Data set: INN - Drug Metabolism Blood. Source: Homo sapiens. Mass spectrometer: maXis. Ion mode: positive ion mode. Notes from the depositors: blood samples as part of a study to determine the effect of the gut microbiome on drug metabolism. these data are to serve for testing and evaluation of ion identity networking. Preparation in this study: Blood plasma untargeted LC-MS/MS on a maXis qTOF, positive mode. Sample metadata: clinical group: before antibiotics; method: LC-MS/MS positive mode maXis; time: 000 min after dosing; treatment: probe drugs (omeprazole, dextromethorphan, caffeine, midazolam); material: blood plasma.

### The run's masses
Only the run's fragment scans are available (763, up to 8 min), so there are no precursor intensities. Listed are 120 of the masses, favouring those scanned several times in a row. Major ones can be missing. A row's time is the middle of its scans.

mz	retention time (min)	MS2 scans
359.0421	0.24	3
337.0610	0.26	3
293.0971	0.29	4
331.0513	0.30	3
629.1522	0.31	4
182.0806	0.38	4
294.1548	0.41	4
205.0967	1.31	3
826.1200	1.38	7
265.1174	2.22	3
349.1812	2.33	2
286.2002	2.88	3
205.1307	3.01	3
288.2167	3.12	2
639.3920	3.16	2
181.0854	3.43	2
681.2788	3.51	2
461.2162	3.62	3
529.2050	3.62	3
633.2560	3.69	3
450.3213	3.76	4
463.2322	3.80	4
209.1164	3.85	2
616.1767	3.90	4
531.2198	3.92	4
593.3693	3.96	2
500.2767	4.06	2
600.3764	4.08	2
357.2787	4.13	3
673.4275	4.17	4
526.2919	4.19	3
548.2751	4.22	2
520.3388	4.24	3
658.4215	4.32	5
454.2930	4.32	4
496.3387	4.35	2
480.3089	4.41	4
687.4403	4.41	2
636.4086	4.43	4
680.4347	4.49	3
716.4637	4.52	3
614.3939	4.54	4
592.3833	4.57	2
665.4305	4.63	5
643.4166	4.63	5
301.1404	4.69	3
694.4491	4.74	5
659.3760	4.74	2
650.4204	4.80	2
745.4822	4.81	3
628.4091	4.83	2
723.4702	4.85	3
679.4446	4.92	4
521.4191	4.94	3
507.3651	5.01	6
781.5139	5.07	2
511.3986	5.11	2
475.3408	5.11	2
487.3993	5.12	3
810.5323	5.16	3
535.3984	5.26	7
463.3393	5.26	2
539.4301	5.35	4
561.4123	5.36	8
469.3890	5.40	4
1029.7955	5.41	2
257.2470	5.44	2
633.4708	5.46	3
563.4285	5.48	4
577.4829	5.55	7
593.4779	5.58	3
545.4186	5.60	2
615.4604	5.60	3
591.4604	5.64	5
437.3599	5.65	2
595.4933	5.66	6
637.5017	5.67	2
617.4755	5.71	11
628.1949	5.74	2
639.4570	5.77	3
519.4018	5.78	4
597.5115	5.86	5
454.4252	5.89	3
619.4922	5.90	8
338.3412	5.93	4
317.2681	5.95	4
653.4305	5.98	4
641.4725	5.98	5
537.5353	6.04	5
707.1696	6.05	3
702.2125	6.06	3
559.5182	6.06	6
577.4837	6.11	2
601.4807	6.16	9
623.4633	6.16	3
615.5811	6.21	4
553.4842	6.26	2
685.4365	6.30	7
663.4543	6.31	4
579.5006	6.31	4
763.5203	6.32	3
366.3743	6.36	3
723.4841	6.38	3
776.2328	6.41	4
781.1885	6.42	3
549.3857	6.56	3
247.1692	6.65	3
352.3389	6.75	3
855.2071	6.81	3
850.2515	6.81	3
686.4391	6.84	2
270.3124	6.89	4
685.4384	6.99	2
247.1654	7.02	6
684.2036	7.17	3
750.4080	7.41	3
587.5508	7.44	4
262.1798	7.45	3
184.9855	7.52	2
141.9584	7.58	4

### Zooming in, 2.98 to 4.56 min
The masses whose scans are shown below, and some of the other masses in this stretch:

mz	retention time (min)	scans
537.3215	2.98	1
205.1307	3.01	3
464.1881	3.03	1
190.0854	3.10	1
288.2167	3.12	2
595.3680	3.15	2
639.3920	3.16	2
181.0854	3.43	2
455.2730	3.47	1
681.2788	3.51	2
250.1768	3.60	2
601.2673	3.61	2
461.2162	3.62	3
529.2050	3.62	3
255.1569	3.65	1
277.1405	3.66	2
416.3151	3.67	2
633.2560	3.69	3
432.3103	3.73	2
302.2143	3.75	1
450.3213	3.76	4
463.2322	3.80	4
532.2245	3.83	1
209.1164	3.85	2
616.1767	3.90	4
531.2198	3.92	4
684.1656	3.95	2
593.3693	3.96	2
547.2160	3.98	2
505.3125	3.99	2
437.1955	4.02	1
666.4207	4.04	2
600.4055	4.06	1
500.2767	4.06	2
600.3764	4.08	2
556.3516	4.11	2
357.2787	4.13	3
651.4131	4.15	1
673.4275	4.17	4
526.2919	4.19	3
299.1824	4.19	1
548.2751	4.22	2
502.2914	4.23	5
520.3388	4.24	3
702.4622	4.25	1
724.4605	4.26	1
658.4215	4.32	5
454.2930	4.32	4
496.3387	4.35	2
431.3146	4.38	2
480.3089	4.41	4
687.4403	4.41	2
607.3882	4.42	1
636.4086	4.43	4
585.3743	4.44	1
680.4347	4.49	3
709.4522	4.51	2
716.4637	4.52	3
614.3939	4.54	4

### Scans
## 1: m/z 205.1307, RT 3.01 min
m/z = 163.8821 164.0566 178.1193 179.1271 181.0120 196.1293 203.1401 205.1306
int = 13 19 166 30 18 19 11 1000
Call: Ion formula C10H18N2NaO+; adduct and structure open.
Peak assignments:
178.1193 C9H17NNaO+ loss of HCN
205.1306 C10H18N2NaO+ precursor

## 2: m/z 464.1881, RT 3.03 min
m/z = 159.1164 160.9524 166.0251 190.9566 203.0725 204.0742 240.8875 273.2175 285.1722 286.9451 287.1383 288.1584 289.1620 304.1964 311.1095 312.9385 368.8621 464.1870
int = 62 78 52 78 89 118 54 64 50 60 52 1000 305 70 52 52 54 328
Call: Ion C23H30NO9+, likely [M+H]+ of C23H29NO9; structure open. Likely class: Organooxygen compounds. A better scan would help confirm this.
Peak assignments:
159.1164 C12H15+
288.1584 C17H22NO3+
311.1095 C15H19O7+
464.1870 C23H30NO9+ precursor
Structure candidates for C23H29NO9 [M+H]+, most likely first:
0.17 COc1cc(C=CC=CC(=O)N2CCCCC2)ccc1OC1OC(C(=O)O)C(O)C(O)C1O (in silico)
0.83 other

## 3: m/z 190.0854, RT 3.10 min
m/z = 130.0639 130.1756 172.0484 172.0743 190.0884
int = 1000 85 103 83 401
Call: Ion C11H12NO2+, likely [M+H]+ of C11H11NO2; structure open.
Peak assignments:
130.0639 C9H8N+ loss of C2H4O2
172.0743 C11H10NO+ loss of H2O
190.0884 C11H12NO2+ precursor
Structure candidates for C11H11NO2 [M+H]+, most likely first:
0.15 Indole-3-propionic acid, O=C(O)CCc1c[nH]c2ccccc12
0.85 other

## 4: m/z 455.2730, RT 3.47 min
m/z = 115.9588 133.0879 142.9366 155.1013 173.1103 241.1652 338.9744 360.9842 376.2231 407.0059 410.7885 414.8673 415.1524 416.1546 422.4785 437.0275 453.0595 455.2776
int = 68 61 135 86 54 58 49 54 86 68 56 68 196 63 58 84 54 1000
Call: Best ion formula, uncertain: C26H40NaO5+. This ion alone may not settle the call.

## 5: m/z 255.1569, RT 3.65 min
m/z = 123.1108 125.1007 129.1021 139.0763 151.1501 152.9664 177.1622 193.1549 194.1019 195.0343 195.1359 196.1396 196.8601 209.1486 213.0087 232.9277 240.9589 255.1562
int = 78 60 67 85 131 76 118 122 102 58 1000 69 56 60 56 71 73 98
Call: Ion formula C12H24NaO4+; adduct and structure open.
Peak assignments:
139.0763 C8H11O2+
151.1501 C11H19+
193.1549 C11H22NaO+ loss of CH2O3
195.1359 C10H20NaO2+ loss of C2H4O2
255.1562 C12H24NaO4+ precursor

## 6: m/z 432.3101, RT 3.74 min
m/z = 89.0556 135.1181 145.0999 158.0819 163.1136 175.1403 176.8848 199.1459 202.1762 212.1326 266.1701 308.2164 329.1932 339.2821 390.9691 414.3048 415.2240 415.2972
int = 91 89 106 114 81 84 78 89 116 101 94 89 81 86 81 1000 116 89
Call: Best ion formula, uncertain: C26H42NO4+.
Peak assignments:
135.1181 C10H15+
145.0999 C11H13+
158.0819 C7H12NO3+
163.1136 C11H15O+
199.1459 C15H19+
414.3048 C26H40NO3+ loss of H2O

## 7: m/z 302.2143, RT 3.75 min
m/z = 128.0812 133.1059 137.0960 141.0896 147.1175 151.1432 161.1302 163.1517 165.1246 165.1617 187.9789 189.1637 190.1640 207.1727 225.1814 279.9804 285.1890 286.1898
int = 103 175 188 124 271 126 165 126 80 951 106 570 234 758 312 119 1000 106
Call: Ion formula C16H32NO2S+; adduct and structure open.
Peak assignments:
133.1059 C7H17S+
137.0960 C9H13O+
141.0896 C8H13O2+
147.1175 C11H15+
189.1637 C14H21+
190.1640 C10H24NS+
207.1727 C14H23O+
285.1890 C16H29O2S+ loss of NH3

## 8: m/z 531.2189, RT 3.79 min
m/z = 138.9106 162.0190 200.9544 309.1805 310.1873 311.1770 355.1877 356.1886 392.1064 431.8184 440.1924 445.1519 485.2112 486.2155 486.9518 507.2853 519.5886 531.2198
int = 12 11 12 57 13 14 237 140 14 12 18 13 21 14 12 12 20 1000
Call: Best ion formula, uncertain: C26H36NaO10+. A better scan would help confirm this.
Peak assignments:
309.1805 C19H26NaO2+
311.1770 C24H23+
355.1877 C20H28NaO4+
485.2112 C25H34NaO8+ loss of CH2O2
531.2198 C26H36NaO10+ precursor

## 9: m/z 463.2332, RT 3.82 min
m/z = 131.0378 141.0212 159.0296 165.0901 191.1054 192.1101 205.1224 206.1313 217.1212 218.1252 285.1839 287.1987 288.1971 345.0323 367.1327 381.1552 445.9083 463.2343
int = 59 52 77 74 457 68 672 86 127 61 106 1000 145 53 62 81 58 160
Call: Best ion formula, uncertain: C25H35O8+.
Peak assignments:
159.0296 C6H7O5+
165.0901 C10H13O2+
191.1054 C12H15O2+
205.1224 C13H17O2+
217.1212 C14H17O2+
285.1839 C19H25O2+
287.1987 C19H27O2+
381.1552 C19H25O8+ loss of C6H10
463.2343 C25H35O8+ precursor

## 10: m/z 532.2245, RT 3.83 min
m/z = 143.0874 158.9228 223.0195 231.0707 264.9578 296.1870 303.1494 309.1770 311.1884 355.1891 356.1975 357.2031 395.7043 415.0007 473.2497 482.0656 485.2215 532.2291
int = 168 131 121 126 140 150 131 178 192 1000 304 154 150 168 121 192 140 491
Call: Best ion formula, uncertain: C26H36NaO10+. The selected precursor is its M+1 isotope peak.

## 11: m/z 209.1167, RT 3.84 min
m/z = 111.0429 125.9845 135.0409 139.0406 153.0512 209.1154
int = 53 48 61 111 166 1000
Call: Ion formula C12H17O3+; adduct and structure open. A better scan would help confirm this.

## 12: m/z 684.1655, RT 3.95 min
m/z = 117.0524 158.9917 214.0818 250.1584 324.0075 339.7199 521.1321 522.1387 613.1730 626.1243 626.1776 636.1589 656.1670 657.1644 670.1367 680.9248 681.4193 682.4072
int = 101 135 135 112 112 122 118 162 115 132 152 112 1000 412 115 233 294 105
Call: Precursor loses CO to 656.1670, CH4S to 636.1589.

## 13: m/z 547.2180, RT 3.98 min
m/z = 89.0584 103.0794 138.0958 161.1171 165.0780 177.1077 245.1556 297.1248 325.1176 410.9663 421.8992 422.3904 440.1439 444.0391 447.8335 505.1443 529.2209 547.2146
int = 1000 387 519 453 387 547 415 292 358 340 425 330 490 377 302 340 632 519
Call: Small ions: 89.0584 C4H9O2+.

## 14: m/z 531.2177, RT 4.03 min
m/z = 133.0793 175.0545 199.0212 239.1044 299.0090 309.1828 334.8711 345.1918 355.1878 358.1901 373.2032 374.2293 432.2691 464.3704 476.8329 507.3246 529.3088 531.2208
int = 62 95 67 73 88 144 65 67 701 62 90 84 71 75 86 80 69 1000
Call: Best ion formula, uncertain: C26H36NaO10+. A better scan would help confirm this.
Peak assignments:
199.0212 C6H8NaO6+
355.1878 C20H28NaO4+
531.2208 C26H36NaO10+ precursor

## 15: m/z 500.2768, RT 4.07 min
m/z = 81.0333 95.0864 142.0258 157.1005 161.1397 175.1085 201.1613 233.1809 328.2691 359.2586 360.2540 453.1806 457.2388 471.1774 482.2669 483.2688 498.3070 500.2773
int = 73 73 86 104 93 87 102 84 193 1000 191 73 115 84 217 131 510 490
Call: A weak lead: LPE 20:5, C25H42NO7P, [M+H]+.
Peak assignments:
81.0333 C5H5O+
95.0864 C7H11+
142.0258 C2H9NO4P+
157.1005 C12H13+
359.2586 C23H35O3+
360.2540 C22H34NO3+
457.2388 C23H38O7P+ loss of C2H5N
482.2669 C25H41NO6P+ loss of H2O
500.2773 C25H43NO7P+ precursor

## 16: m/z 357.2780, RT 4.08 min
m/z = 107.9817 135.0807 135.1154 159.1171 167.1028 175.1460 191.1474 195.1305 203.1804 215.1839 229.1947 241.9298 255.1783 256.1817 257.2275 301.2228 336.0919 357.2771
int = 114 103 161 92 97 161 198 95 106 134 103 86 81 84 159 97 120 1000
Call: Ion formula C24H37O2+; adduct and structure open. A better scan would help confirm this.

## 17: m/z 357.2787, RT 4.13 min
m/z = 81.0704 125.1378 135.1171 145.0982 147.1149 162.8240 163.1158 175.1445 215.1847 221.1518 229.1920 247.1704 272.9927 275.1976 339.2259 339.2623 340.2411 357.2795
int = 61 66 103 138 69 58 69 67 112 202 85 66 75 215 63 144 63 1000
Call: Ion formula C24H37O2+; adduct and structure open.

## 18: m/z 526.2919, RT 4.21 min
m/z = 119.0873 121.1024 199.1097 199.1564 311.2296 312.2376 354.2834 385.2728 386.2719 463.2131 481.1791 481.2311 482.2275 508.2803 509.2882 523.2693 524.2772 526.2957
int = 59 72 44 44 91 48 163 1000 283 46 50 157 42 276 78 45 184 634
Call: [M+H]+ of LPE 22:6, C27H44NO7P (rule-based lipid annotation). Double-bond position and branching are not determined.
Peak assignments:
119.0873 C9H11+
121.1024 C9H13+
354.2834 C24H36NO+
385.2728 C25H37O3+
386.2719 C24H36NO3+
481.2311 C25H38O7P+ loss of C2H7N
482.2275 C24H37NO7P+ loss of C3H8
508.2803 C27H43NO6P+ loss of H2O
526.2957 C27H45NO7P+ precursor

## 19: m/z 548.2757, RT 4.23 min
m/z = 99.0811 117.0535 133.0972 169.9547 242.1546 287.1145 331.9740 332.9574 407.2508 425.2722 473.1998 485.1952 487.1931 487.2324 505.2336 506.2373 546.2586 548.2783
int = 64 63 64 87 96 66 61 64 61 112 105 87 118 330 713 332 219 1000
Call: Appears at about the same time as scan 18, and the two masses fit one molecule, C27H44NO7P, as [M+H]+ there and [M+Na]+ here. Probably LPE 22:6, C27H44NO7P, as [M+Na]+. This ion alone may not settle the call.
Peak assignments:
99.0811 C6H11O+
117.0535 C5H9O3+
242.1546 C16H20NO+
505.2336 C25H39NaO7P+ loss of C2H5N
548.2783 C27H44NNaO7P+ precursor

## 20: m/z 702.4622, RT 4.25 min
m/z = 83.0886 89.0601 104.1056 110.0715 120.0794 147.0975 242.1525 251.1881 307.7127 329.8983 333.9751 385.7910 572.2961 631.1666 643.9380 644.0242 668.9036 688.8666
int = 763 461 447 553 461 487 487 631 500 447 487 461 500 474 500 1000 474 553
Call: Small ions: 104.1056 C5H14NO+, 89.0601 C4H9O2+.

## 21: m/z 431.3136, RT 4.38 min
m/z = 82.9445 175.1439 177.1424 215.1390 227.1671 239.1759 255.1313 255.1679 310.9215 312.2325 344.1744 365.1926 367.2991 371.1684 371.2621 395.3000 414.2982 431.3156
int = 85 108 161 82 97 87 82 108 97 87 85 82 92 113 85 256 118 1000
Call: Best ion formula, uncertain: C27H43O4+. A better scan would help confirm this.

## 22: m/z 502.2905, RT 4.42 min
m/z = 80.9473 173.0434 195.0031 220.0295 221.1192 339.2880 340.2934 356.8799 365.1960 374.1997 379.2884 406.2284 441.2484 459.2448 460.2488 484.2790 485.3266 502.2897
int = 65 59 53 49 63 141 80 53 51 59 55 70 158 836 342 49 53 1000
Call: A weak lead: LPE 18:1, C23H46NO7P, [M+Na]+. A better scan would help confirm this.
Peak assignments:
221.1192 C13H17O3+
406.2284 C17H38NNaO6P+ loss of C6H8O
459.2448 C21H41NaO7P+ loss of C2H5N
484.2790 C23H44NNaO6P+ loss of H2O
502.2897 C23H46NNaO7P+ precursor

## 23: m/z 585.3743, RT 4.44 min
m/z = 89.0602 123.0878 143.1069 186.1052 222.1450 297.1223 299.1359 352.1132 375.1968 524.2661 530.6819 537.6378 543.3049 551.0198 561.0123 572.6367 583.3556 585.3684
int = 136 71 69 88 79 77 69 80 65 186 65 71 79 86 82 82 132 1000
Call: Small ions: 89.0602 C4H9O2+.

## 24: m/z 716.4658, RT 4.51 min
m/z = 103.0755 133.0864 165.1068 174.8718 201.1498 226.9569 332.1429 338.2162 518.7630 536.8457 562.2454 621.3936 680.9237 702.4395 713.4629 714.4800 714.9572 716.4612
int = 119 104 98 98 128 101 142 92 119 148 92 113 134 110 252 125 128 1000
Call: No annotation.

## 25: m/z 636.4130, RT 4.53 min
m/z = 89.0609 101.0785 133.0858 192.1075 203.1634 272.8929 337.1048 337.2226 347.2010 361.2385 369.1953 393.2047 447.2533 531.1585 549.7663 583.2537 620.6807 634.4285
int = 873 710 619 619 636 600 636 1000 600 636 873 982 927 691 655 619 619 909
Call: Best ion formula, uncertain: C28H62NO14+. The call may need more than this one scan.

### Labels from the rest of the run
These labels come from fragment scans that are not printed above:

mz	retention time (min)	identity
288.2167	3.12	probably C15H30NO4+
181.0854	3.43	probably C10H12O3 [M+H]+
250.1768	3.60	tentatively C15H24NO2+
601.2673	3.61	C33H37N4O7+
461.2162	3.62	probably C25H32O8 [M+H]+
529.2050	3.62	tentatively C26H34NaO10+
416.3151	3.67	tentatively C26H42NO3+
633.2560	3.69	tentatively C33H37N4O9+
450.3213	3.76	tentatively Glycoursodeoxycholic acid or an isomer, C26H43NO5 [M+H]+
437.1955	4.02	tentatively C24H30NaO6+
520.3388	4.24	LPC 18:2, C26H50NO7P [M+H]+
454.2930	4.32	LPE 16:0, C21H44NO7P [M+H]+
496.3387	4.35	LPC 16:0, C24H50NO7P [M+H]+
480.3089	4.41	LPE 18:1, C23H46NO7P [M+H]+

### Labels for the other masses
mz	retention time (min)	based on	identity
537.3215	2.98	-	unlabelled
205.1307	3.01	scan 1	C10H18N2NaO+
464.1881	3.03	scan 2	probably C23H29NO9 [M+H]+
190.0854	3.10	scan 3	probably C11H11NO2 [M+H]+
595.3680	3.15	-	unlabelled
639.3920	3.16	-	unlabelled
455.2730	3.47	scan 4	tentatively C26H40NaO5+
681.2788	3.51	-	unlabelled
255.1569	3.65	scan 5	C12H24NaO4+
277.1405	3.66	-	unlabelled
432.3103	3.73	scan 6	tentatively C26H42NO4+
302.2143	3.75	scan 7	C16H32NO2S+
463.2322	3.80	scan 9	tentatively C25H35O8+
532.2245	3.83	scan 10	perhaps an isotope peak of C26H36NaO10+
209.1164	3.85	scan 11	probably C12H17O3+
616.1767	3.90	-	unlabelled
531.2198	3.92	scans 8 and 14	tentatively C26H36NaO10+
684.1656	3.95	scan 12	unlabelled
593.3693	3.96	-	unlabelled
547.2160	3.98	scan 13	unlabelled
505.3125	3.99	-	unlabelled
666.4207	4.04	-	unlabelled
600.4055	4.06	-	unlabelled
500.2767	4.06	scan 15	tentatively LPE 20:5, C25H42NO7P [M+H]+
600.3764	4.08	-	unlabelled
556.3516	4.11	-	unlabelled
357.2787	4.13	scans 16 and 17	probably C24H37O2+
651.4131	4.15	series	likely an ethoxylated polymer, in a series 44.026 Da apart in neutral mass
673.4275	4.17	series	likely an ethoxylated polymer, in a series 44.026 Da apart in neutral mass
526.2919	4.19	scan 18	LPE 22:6, C27H44NO7P [M+H]+
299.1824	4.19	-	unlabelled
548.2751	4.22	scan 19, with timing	probably [M+Na]+ of the molecule that gives 526.2919 (LPE 22:6)
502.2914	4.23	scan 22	tentatively LPE 18:1, C23H46NO7P [M+Na]+
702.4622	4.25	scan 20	unlabelled
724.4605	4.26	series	likely an ethoxylated polymer, in a series 44.026 Da apart in neutral mass
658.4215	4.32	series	likely an ethoxylated polymer, in a series 44.026 Da apart in neutral mass
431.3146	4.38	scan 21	tentatively C27H43O4+
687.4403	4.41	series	likely an ethoxylated polymer, in a series 44.026 Da apart in neutral mass
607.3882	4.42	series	likely an ethoxylated polymer, in a series 44.026 Da apart in neutral mass
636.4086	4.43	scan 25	tentatively C28H62NO14+, in a PEG-type series, so probably a contaminant
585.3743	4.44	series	likely an ethoxylated polymer, in a series 44.026 Da apart in neutral mass
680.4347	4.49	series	likely an ethoxylated polymer, in a series 44.026 Da apart in neutral mass
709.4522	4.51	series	likely an ethoxylated polymer, in a series 44.026 Da apart in neutral mass
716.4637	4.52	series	likely an ethoxylated polymer, in a series 44.026 Da apart in neutral mass
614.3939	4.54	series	likely an ethoxylated polymer, in a series 44.026 Da apart in neutral mass

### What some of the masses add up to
- At 4.19 min, 2 masses probably come from one molecule, LPE 22:6 (C27H44NO7P): 526.2919 [M+H]+ and 548.2751 [M+Na]+.